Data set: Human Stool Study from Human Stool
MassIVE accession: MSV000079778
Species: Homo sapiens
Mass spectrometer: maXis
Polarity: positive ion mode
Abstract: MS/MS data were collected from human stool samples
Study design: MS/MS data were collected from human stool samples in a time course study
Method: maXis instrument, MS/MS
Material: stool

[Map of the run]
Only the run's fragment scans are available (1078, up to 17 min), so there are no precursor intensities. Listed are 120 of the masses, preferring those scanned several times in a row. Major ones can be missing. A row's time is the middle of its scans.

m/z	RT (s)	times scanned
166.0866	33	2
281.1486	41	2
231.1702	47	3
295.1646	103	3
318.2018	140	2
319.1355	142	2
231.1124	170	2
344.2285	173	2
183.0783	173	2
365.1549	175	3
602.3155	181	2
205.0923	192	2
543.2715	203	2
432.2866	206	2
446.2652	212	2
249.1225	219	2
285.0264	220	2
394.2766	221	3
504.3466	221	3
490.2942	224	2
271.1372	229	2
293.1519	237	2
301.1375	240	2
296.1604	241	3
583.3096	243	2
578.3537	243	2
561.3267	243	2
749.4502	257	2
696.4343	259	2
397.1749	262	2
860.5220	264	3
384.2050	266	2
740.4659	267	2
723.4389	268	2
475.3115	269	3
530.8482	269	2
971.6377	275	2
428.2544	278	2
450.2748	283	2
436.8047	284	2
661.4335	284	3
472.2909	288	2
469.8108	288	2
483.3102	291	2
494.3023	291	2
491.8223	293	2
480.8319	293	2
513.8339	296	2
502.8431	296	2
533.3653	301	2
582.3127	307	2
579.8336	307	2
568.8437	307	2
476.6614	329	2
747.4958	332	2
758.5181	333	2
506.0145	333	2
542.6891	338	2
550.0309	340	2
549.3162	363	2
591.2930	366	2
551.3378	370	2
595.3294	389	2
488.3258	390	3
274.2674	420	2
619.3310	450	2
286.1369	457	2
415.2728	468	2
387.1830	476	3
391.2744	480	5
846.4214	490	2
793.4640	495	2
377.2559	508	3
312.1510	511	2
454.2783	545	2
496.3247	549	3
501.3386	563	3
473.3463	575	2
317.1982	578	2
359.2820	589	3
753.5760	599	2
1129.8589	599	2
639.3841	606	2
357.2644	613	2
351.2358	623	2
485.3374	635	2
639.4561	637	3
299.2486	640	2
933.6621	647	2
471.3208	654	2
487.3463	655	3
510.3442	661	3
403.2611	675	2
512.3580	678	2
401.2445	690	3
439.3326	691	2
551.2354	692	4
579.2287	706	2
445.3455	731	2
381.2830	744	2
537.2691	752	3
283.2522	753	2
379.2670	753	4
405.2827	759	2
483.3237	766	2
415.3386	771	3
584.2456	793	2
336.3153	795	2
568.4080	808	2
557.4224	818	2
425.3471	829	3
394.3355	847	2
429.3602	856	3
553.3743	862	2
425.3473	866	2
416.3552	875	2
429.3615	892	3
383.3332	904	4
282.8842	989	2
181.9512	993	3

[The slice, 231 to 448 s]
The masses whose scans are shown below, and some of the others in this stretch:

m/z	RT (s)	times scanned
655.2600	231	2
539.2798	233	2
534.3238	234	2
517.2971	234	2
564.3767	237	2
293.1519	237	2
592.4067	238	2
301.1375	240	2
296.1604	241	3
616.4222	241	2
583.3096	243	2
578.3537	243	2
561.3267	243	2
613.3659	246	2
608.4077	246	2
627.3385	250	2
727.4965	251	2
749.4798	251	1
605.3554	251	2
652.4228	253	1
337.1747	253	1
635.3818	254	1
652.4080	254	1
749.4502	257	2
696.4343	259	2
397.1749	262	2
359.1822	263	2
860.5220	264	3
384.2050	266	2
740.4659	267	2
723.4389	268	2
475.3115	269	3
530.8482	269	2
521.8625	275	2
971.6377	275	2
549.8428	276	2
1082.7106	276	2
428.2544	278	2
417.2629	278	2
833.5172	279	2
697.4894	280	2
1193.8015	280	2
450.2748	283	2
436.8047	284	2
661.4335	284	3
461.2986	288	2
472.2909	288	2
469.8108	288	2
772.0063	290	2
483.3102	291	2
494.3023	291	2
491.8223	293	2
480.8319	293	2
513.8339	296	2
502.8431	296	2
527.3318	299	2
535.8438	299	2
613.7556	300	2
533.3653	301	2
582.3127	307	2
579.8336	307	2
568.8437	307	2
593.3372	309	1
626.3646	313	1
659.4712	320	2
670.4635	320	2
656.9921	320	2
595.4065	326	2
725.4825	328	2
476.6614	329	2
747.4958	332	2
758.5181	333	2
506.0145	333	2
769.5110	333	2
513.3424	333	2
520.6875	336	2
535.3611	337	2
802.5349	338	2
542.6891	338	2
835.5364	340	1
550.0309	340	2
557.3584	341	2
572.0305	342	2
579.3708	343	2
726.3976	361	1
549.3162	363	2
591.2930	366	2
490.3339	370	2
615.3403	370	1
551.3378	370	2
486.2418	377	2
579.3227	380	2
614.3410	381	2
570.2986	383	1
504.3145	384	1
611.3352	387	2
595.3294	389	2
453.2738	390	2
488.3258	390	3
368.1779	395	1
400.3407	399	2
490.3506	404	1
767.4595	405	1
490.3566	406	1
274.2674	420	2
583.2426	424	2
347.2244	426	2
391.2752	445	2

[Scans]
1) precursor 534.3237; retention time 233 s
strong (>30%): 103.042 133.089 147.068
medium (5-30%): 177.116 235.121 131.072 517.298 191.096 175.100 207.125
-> Losses from the precursor: NH3 to 517.298. Formula candidates: C26H48NO10+, score 0.27; C33H44NO5+, score 0.13. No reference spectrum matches.

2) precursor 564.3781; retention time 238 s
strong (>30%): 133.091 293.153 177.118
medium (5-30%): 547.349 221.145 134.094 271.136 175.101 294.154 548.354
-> Ion formula probably C28H54NO10+. This spectrum alone may not be enough to confirm it. Some main peaks are unassigned, so the spectrum may be mixed.

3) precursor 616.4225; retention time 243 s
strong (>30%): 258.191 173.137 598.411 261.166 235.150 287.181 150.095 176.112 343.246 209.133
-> Losses from the precursor: H2O to 598.411. Formula candidates: C31H63NNaO7S+, score 0.15. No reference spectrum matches.

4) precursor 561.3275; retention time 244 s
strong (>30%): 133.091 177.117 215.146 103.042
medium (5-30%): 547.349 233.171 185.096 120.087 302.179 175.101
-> Ion formula probably C28H49O11+. This spectrum alone may not be enough to confirm it. Some main peaks are unassigned, so the spectrum may be mixed.

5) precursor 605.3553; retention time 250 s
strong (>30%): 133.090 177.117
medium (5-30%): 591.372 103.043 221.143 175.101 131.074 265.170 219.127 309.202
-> Ion formula probably C28H54NaO12+. This spectrum alone may not be enough to confirm it. Some main peaks are unassigned, so the spectrum may be mixed.

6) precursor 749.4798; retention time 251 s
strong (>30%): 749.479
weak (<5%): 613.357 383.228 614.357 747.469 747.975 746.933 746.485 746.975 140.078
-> No confident formula. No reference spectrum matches.

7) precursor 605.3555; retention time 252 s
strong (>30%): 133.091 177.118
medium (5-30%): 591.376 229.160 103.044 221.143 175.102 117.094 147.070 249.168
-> Ion formula probably C28H54NaO12+. This spectrum alone may not be enough to confirm it. Some main peaks are unassigned, so the spectrum may be mixed.

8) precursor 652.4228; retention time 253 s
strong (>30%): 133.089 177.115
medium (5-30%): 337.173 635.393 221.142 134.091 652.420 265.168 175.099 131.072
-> Ion formula probably C32H62NO12+. This spectrum alone may not be enough to confirm it. Estimated probability 0.57.
Assigned peaks: 131.072 = C6H11O3+; 635.393 = C32H59O12+; 652.420 = C32H62NO12+ precursor

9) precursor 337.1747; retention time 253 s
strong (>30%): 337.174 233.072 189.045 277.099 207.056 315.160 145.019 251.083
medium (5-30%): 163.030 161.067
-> Probably not a sample metabolite as such: calcium adduct ion, CaC17H29O4+. Estimated probability 0.61.

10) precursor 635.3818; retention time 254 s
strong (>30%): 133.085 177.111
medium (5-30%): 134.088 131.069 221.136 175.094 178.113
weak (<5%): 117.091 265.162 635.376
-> Ion formula C28H59O15+; adduct and structure open. Estimated probability 0.99. Class: Organooxygen compounds.
Assigned peaks: 131.069 = C6H11O3+; 133.085 = C6H13O3+; 177.111 = C8H17O4+

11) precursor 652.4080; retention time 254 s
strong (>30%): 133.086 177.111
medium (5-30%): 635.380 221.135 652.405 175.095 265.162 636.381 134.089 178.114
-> [M+NH4]+ of C28H58O15, probably HO-PEG14-OH, OCCOCCOCCOCCOCCOCCOCCOCCOCCOCCOCCOCCOCCOCCO. Estimated probability 0.84. Class: Organooxygen compounds.
Assigned peaks: 133.086 = C6H13O3+; 175.095 = C8H15O4+; 177.111 = C8H17O4+; 635.380 = C28H59O15+; 652.405 = C28H62NO15+ precursor
Ranked candidates for C28H58O15 [M+NH4]+: HO-PEG14-OH, OCCOCCOCCOCCOCCOCCOCCOCCOCCOCCOCCOCCOCCOCCO, p=0.84; none of these, p=0.16

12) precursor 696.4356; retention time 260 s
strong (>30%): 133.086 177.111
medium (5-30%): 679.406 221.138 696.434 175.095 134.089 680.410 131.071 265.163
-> Tentatively HO-PEG15-OH, OCCOCCOCCOCCOCCOCCOCCOCCOCCOCCOCCOCCOCCOCCOCCO (C30H62O16, [M+NH4]+). Estimated probability 0.70. Class: Organooxygen compounds.
Assigned peaks: 131.071 = C6H11O3+; 133.086 = C6H13O3+; 175.095 = C8H15O4+; 177.111 = C8H17O4+; 221.138 = C10H21O5+; 265.163 = C12H25O6+; 679.406 = C30H63O16+; 696.434 = C30H66NO16+ precursor
Ranked candidates for C30H62O16 [M+NH4]+: HO-PEG15-OH, OCCOCCOCCOCCOCCOCCOCCOCCOCCOCCOCCOCCOCCOCCOCCO, p=0.70; none of these, p=0.30

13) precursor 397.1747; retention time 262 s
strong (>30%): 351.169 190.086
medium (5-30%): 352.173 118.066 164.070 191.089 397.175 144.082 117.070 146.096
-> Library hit: Benazeprilat; C22H24N2O5; [M+H]+; O=C(O)CN1C(=O)C(NC(CCc2ccccc2)C(=O)O)CCc2ccccc21. Compound class: Organic acids and derivatives > Carboxylic acids and derivatives.
Assigned peaks: 117.070 = C9H9+; 118.066 = C8H8N+; 144.082 = C10H10N+; 146.096 = C10H12N+; 164.070 = C9H10NO2+; 190.086 = C11H12NO2+; 351.169 = C21H23N2O3+; 397.175 = C22H25N2O5+ precursor

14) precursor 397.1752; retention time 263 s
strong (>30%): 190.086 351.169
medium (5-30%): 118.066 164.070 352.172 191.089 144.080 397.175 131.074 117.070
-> Neutral formula C22H24N2O5 ([M+H]+); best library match Benazeprilat, SMILES O=C(O)CN1C(=O)C(NC(CCc2ccccc2)C(=O)O)CCc2ccccc21. Compound class: Carboxylic acids and derivatives.
Assigned peaks: 117.070 = C9H9+; 118.066 = C8H8N+; 144.080 = C10H10N+; 164.070 = C9H10NO2+; 190.086 = C11H12NO2+; 351.169 = C21H23N2O3+; 397.175 = C22H25N2O5+ precursor

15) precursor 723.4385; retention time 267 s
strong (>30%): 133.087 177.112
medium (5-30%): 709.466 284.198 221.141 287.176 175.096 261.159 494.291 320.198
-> [M+H]+ of C32H66O17, probably HO-PEG16-OH, OCCOCCOCCOCCOCCOCCOCCOCCOCCOCCOCCOCCOCCOCCOCCOCCO. This scan alone may not settle the call. Estimated probability 0.77.
Assigned peaks: 133.087 = C6H13O3+; 175.096 = C8H15O4+; 177.112 = C8H17O4+; 221.141 = C10H21O5+
Ranked candidates for C32H66O17 [M+H]+: HO-PEG16-OH, OCCOCCOCCOCCOCCOCCOCCOCCOCCOCCOCCOCCOCCOCCOCCOCCO, p=0.77; none of these, p=0.23

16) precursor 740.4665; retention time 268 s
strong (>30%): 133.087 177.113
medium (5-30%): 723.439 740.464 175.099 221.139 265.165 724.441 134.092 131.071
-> Elutes with scan 15, and together they fit one molecule, C32H66O17, as [M+H]+ there and [M+NH4]+ here. [M+NH4]+ of C32H66O17; probably HO-PEG16-OH, OCCOCCOCCOCCOCCOCCOCCOCCOCCOCCOCCOCCOCCOCCOCCOCCO or a near isomer. Estimated probability 0.72.
Assigned peaks: 131.071 = C6H11O3+; 133.087 = C6H13O3+; 177.113 = C8H17O4+; 221.139 = C10H21O5+; 265.165 = C12H25O6+; 723.439 = C32H67O17+; 740.464 = C32H70NO17+ precursor
Ranked candidates for C32H66O17 [M+NH4]+: HO-PEG16-OH, OCCOCCOCCOCCOCCOCCOCCOCCOCCOCCOCCOCCOCCOCCOCCOCCO, p=0.39; none of these, p=0.61

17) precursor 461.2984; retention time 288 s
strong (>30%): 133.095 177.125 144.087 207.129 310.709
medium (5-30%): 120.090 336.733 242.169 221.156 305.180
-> No confident formula. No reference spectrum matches.

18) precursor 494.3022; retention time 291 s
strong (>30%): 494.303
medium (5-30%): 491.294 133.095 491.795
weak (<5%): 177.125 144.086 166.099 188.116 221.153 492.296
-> By mass alone: 133.095 C5H13N2O2+. No confident formula. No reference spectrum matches.

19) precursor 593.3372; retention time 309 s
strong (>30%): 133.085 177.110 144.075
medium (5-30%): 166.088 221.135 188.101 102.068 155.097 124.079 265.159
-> Ion C33H45N4O6+, likely [M+H]+ of C33H44N4O6; structure open. This scan alone may not settle the call. Estimated probability 0.76.
Assigned peaks: 166.088 = C9H12NO2+; 221.135 = C17H17+; 265.159 = C19H21O+
Ranked candidates for C33H44N4O6 [M+H]+: Urobilinogen, CCC1=C(C)C(Cc2[nH]c(Cc3[nH]c(CC4NC(=O)C(C)=C4CC)c(C)c3CCC(=O)O)c(CCC(=O)O)c2C)NC1=O, p=0.34; CCC1=C(C)C(Cc2[nH]c(Cc3[nH]c(CC4NC(=O)C(CC)=C4C)c(C)c3CCC(=O)O)c(CCC(=O)O)c2C)NC1=O, p=0.03; none of these, p=0.63

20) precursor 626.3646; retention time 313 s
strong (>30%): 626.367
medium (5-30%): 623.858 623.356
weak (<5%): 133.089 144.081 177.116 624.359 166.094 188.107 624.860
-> Ion formula probably C34H49N4O7+. What was isolated is the M+1 isotope of that ion. Estimated probability 0.65.

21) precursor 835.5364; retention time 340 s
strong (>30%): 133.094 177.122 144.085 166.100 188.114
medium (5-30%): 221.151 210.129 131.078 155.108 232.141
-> Ion formula probably C48H76NaO10+. This ion alone may not settle the call. Some main peaks are unassigned, so the spectrum may be mixed.

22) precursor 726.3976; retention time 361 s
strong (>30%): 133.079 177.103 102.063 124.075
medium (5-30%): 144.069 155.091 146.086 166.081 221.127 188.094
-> No confident formula. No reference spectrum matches.

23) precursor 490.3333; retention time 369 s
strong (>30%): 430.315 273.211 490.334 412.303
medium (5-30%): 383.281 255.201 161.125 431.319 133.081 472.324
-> Losses from the precursor: H2O to 472.324, C2H4O2 to 430.315. No confident formula. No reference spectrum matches.

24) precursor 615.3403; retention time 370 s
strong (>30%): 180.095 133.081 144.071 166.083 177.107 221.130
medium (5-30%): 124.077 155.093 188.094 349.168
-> By mass alone: 124.077 C7H10NO+. No confident formula. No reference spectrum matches.

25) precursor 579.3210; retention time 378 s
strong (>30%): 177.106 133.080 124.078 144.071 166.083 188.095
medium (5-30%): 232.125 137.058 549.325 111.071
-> No confident formula. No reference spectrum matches.

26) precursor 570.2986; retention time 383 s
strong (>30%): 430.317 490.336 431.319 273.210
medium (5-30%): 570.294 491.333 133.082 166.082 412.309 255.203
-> No confident formula. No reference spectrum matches.

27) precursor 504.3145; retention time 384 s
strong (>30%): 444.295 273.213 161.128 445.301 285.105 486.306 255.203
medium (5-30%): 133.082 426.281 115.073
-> Losses from the precursor: H2O to 486.306, C2H4O2 to 444.295. No confident formula. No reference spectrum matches.

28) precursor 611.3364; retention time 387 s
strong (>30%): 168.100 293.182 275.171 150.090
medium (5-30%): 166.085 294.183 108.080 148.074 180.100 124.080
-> Ion C33H47N4O7+, likely [M+H]+ of C33H46N4O7; structure open. Estimated probability 0.79. Class: Tetrapyrroles and derivatives.
Assigned peaks: 108.080 = C7H10N+; 150.090 = C9H12NO+; 166.085 = C9H12NO2+; 168.100 = C4H14N3O4+; 275.171 = C11H23N4O4+; 293.182 = C11H25N4O5+

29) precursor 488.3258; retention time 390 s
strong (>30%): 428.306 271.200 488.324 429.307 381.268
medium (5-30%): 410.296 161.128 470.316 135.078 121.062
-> Losses from the precursor: H2O to 470.316, C2H4O2 to 428.306. No confident formula. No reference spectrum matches.

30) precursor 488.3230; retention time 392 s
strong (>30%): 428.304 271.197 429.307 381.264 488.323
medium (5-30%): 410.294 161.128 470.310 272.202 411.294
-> Losses from the precursor: H2O to 470.310, C2H4O2 to 428.304. No confident formula. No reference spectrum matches.

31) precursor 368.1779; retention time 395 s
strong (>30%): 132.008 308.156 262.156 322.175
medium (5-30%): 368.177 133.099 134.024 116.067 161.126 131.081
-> Losses from the precursor: CH2O2 to 322.175, C2H4O2 to 308.156. No confident formula. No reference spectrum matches.

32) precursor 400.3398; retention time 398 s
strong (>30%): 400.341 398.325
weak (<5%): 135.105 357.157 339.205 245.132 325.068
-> Formula candidates: C23H46NO4+, score 0.10. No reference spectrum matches.

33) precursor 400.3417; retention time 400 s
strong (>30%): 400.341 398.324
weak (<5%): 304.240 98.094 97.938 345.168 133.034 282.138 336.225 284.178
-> Ion formula probably C23H46NO4+.

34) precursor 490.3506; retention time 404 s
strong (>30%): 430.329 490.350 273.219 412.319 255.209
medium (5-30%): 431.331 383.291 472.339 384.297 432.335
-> Ion C29H48NO5+, likely [M+H]+ of C29H47NO5; structure open. Estimated probability 0.93. Class: Steroids and steroid derivatives.
Assigned peaks: 255.209 = C19H27+; 273.219 = C19H29O+; 383.291 = C26H39O2+; 412.319 = C27H42NO2+; 430.329 = C27H44NO3+; 472.339 = C29H46NO4+; 490.350 = C29H48NO5+ precursor
Ranked candidates for C29H47NO5 [M+H]+: CC(=O)OC1CC(CO)CNC12OC1CC3C4CCC5CC(O)CCC5(C)C4CCC3(C)C1C2C (in silico), p=0.15; CC(=O)OC1CCC2(C)C(CCC3C2CCC2(C)C3CC3OC4(NCC(CO)CC4O)C(C)C32)C1 (in silico), p=0.03; none of these, p=0.82

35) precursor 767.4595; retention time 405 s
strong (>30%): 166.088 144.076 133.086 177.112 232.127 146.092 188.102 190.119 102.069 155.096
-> Ion formula probably C34H71O18+. This scan alone may not settle the call. Some main peaks are unassigned, so the spectrum may be mixed.

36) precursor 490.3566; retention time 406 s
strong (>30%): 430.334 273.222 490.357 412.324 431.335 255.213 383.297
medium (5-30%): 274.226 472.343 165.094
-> Ion formula C29H48NO5+; adduct and structure open. This scan alone may not settle the call. Estimated probability 0.91.
Assigned peaks: 255.213 = C19H27+; 273.222 = C19H29O+; 383.297 = C26H39O2+; 412.324 = C27H42NO2+; 430.334 = C27H44NO3+; 472.343 = C29H46NO4+; 490.357 = C29H48NO5+ precursor

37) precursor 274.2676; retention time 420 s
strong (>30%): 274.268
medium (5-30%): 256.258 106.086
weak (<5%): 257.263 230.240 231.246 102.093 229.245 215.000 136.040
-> Losses from the precursor: H2O to 256.258, CH3NO to 229.245. No confident formula. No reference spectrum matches.

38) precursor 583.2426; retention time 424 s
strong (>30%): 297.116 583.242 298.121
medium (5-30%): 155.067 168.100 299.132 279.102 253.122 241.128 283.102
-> Formula candidates: C26H39N4O9S+, score 0.36. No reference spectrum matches.

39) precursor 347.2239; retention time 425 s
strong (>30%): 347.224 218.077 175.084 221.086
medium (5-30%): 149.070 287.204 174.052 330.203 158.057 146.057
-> Losses from the precursor: C2H4O2 to 287.204. No confident formula. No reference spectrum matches.

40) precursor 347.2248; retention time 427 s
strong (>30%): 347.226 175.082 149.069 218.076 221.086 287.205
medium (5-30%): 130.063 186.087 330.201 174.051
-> Losses from the precursor: NH3 to 330.201, C2H4O2 to 287.205. No confident formula. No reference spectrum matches.

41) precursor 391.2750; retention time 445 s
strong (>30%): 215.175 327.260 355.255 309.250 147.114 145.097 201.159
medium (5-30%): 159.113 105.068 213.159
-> Losses from the precursor: 2 H2O to 355.255, CH2O2 + H2O to 327.260. No confident formula. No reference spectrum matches.

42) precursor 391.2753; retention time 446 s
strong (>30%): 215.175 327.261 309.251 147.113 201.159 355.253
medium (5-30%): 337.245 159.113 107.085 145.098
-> Losses from the precursor: 2 H2O to 355.253, 3 H2O to 337.245, CH2O2 + H2O to 327.261. No confident formula. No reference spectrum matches.

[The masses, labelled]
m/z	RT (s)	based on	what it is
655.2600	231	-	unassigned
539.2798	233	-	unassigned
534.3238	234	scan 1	unassigned
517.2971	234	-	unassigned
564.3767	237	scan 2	tentatively C28H54NO10+ (the spectrum may be mixed)
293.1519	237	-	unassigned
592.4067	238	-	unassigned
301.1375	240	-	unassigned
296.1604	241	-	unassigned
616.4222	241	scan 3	unassigned
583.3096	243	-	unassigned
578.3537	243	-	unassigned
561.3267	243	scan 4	tentatively C28H49O11+ (the spectrum may be mixed)
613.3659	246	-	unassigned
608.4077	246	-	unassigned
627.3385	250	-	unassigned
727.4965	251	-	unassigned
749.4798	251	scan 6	unassigned
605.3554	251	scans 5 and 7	tentatively C28H54NaO12+ (the spectrum may be mixed)
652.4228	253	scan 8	tentatively C32H62NO12+
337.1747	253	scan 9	probably a calcium adduct ion
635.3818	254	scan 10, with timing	probably [M+H]+ of the molecule that gives 652.4080 (likely HO-PEG14-OH), usually a lab contaminant
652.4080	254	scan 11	likely HO-PEG14-OH, C28H58O15 [M+NH4]+, usually a lab contaminant
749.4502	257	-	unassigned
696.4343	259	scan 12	tentatively HO-PEG15-OH, C30H62O16 [M+NH4]+, usually a lab contaminant
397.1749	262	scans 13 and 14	putatively Benazeprilat, C22H24N2O5 [M+H]+
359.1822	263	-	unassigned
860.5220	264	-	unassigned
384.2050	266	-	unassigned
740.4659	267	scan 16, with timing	probably [M+NH4]+ of the molecule that gives 723.4389 (likely HO-PEG16-OH), usually a lab contaminant
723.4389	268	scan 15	likely HO-PEG16-OH, C32H66O17 [M+H]+, usually a lab contaminant
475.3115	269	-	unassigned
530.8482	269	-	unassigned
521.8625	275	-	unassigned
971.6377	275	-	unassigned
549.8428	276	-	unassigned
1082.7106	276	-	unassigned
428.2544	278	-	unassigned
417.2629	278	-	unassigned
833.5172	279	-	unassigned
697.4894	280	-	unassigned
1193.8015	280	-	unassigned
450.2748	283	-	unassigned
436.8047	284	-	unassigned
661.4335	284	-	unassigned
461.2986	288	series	probably an ethoxylated polymer, one of a series 44.026 Da apart in neutral mass
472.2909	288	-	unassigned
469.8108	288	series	probably an ethoxylated polymer, one of a series 44.026 Da apart in neutral mass
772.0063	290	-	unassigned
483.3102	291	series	probably an ethoxylated polymer, one of a series 44.026 Da apart in neutral mass
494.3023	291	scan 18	unassigned
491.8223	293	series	probably an ethoxylated polymer, one of a series 44.026 Da apart in neutral mass
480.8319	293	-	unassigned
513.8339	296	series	probably an ethoxylated polymer, one of a series 44.026 Da apart in neutral mass
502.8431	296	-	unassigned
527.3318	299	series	probably an ethoxylated polymer, one of a series 44.026 Da apart in neutral mass
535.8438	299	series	probably an ethoxylated polymer, one of a series 44.026 Da apart in neutral mass
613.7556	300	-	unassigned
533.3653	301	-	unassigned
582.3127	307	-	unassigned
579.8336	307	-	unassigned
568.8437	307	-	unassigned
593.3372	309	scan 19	probably C33H44N4O6 [M+H]+
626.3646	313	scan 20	perhaps an isotope peak of C34H49N4O7+
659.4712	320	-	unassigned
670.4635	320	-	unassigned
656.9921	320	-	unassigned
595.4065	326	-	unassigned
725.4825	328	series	probably an ethoxylated polymer, one of a series 44.026 Da apart in neutral mass
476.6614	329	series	probably an ethoxylated polymer, one of a series 44.026 Da apart in neutral mass
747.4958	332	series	probably an ethoxylated polymer, one of a series 44.026 Da apart in neutral mass
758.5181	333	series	probably an ethoxylated polymer, one of a series 44.026 Da apart in neutral mass
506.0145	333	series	probably an ethoxylated polymer, one of a series 44.026 Da apart in neutral mass
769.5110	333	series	probably an ethoxylated polymer, one of a series 44.026 Da apart in neutral mass
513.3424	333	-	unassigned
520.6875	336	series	probably an ethoxylated polymer, one of a series 44.026 Da apart in neutral mass
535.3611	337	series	probably an ethoxylated polymer, one of a series 44.026 Da apart in neutral mass
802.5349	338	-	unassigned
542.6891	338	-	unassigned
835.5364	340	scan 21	tentatively C48H76NaO10+ (the spectrum may be mixed), in a PEG-type series, so probably a contaminant
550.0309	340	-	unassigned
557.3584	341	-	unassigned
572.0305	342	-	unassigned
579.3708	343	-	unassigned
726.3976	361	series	probably an ethoxylated polymer, one of a series 44.026 Da apart in neutral mass
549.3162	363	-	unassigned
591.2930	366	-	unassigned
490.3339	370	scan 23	unassigned
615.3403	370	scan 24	unassigned
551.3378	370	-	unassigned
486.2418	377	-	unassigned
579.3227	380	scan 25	unassigned
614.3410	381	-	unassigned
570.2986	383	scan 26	unassigned
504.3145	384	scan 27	unassigned
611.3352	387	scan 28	probably C33H46N4O7 [M+H]+
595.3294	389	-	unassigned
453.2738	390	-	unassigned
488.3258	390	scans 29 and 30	unassigned
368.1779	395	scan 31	unassigned
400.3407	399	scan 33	tentatively C23H46NO4+
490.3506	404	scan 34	probably C29H47NO5 [M+H]+
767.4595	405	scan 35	tentatively C34H71O18+ (the spectrum may be mixed)
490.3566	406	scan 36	probably C29H48NO5+
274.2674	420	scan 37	unassigned
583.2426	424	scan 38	unassigned
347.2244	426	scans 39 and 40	unassigned
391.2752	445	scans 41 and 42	unassigned

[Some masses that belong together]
- At 254 s, 2 masses probably come from one molecule, likely HO-PEG14-OH (C28H58O15), usually a lab contaminant: 652.4080 [M+NH4]+ and 635.3818 [M+H]+.
- At 268 s, 2 masses probably come from one molecule, likely HO-PEG16-OH (C32H66O17), usually a lab contaminant: 723.4389 [M+H]+ and 740.4659 [M+NH4]+.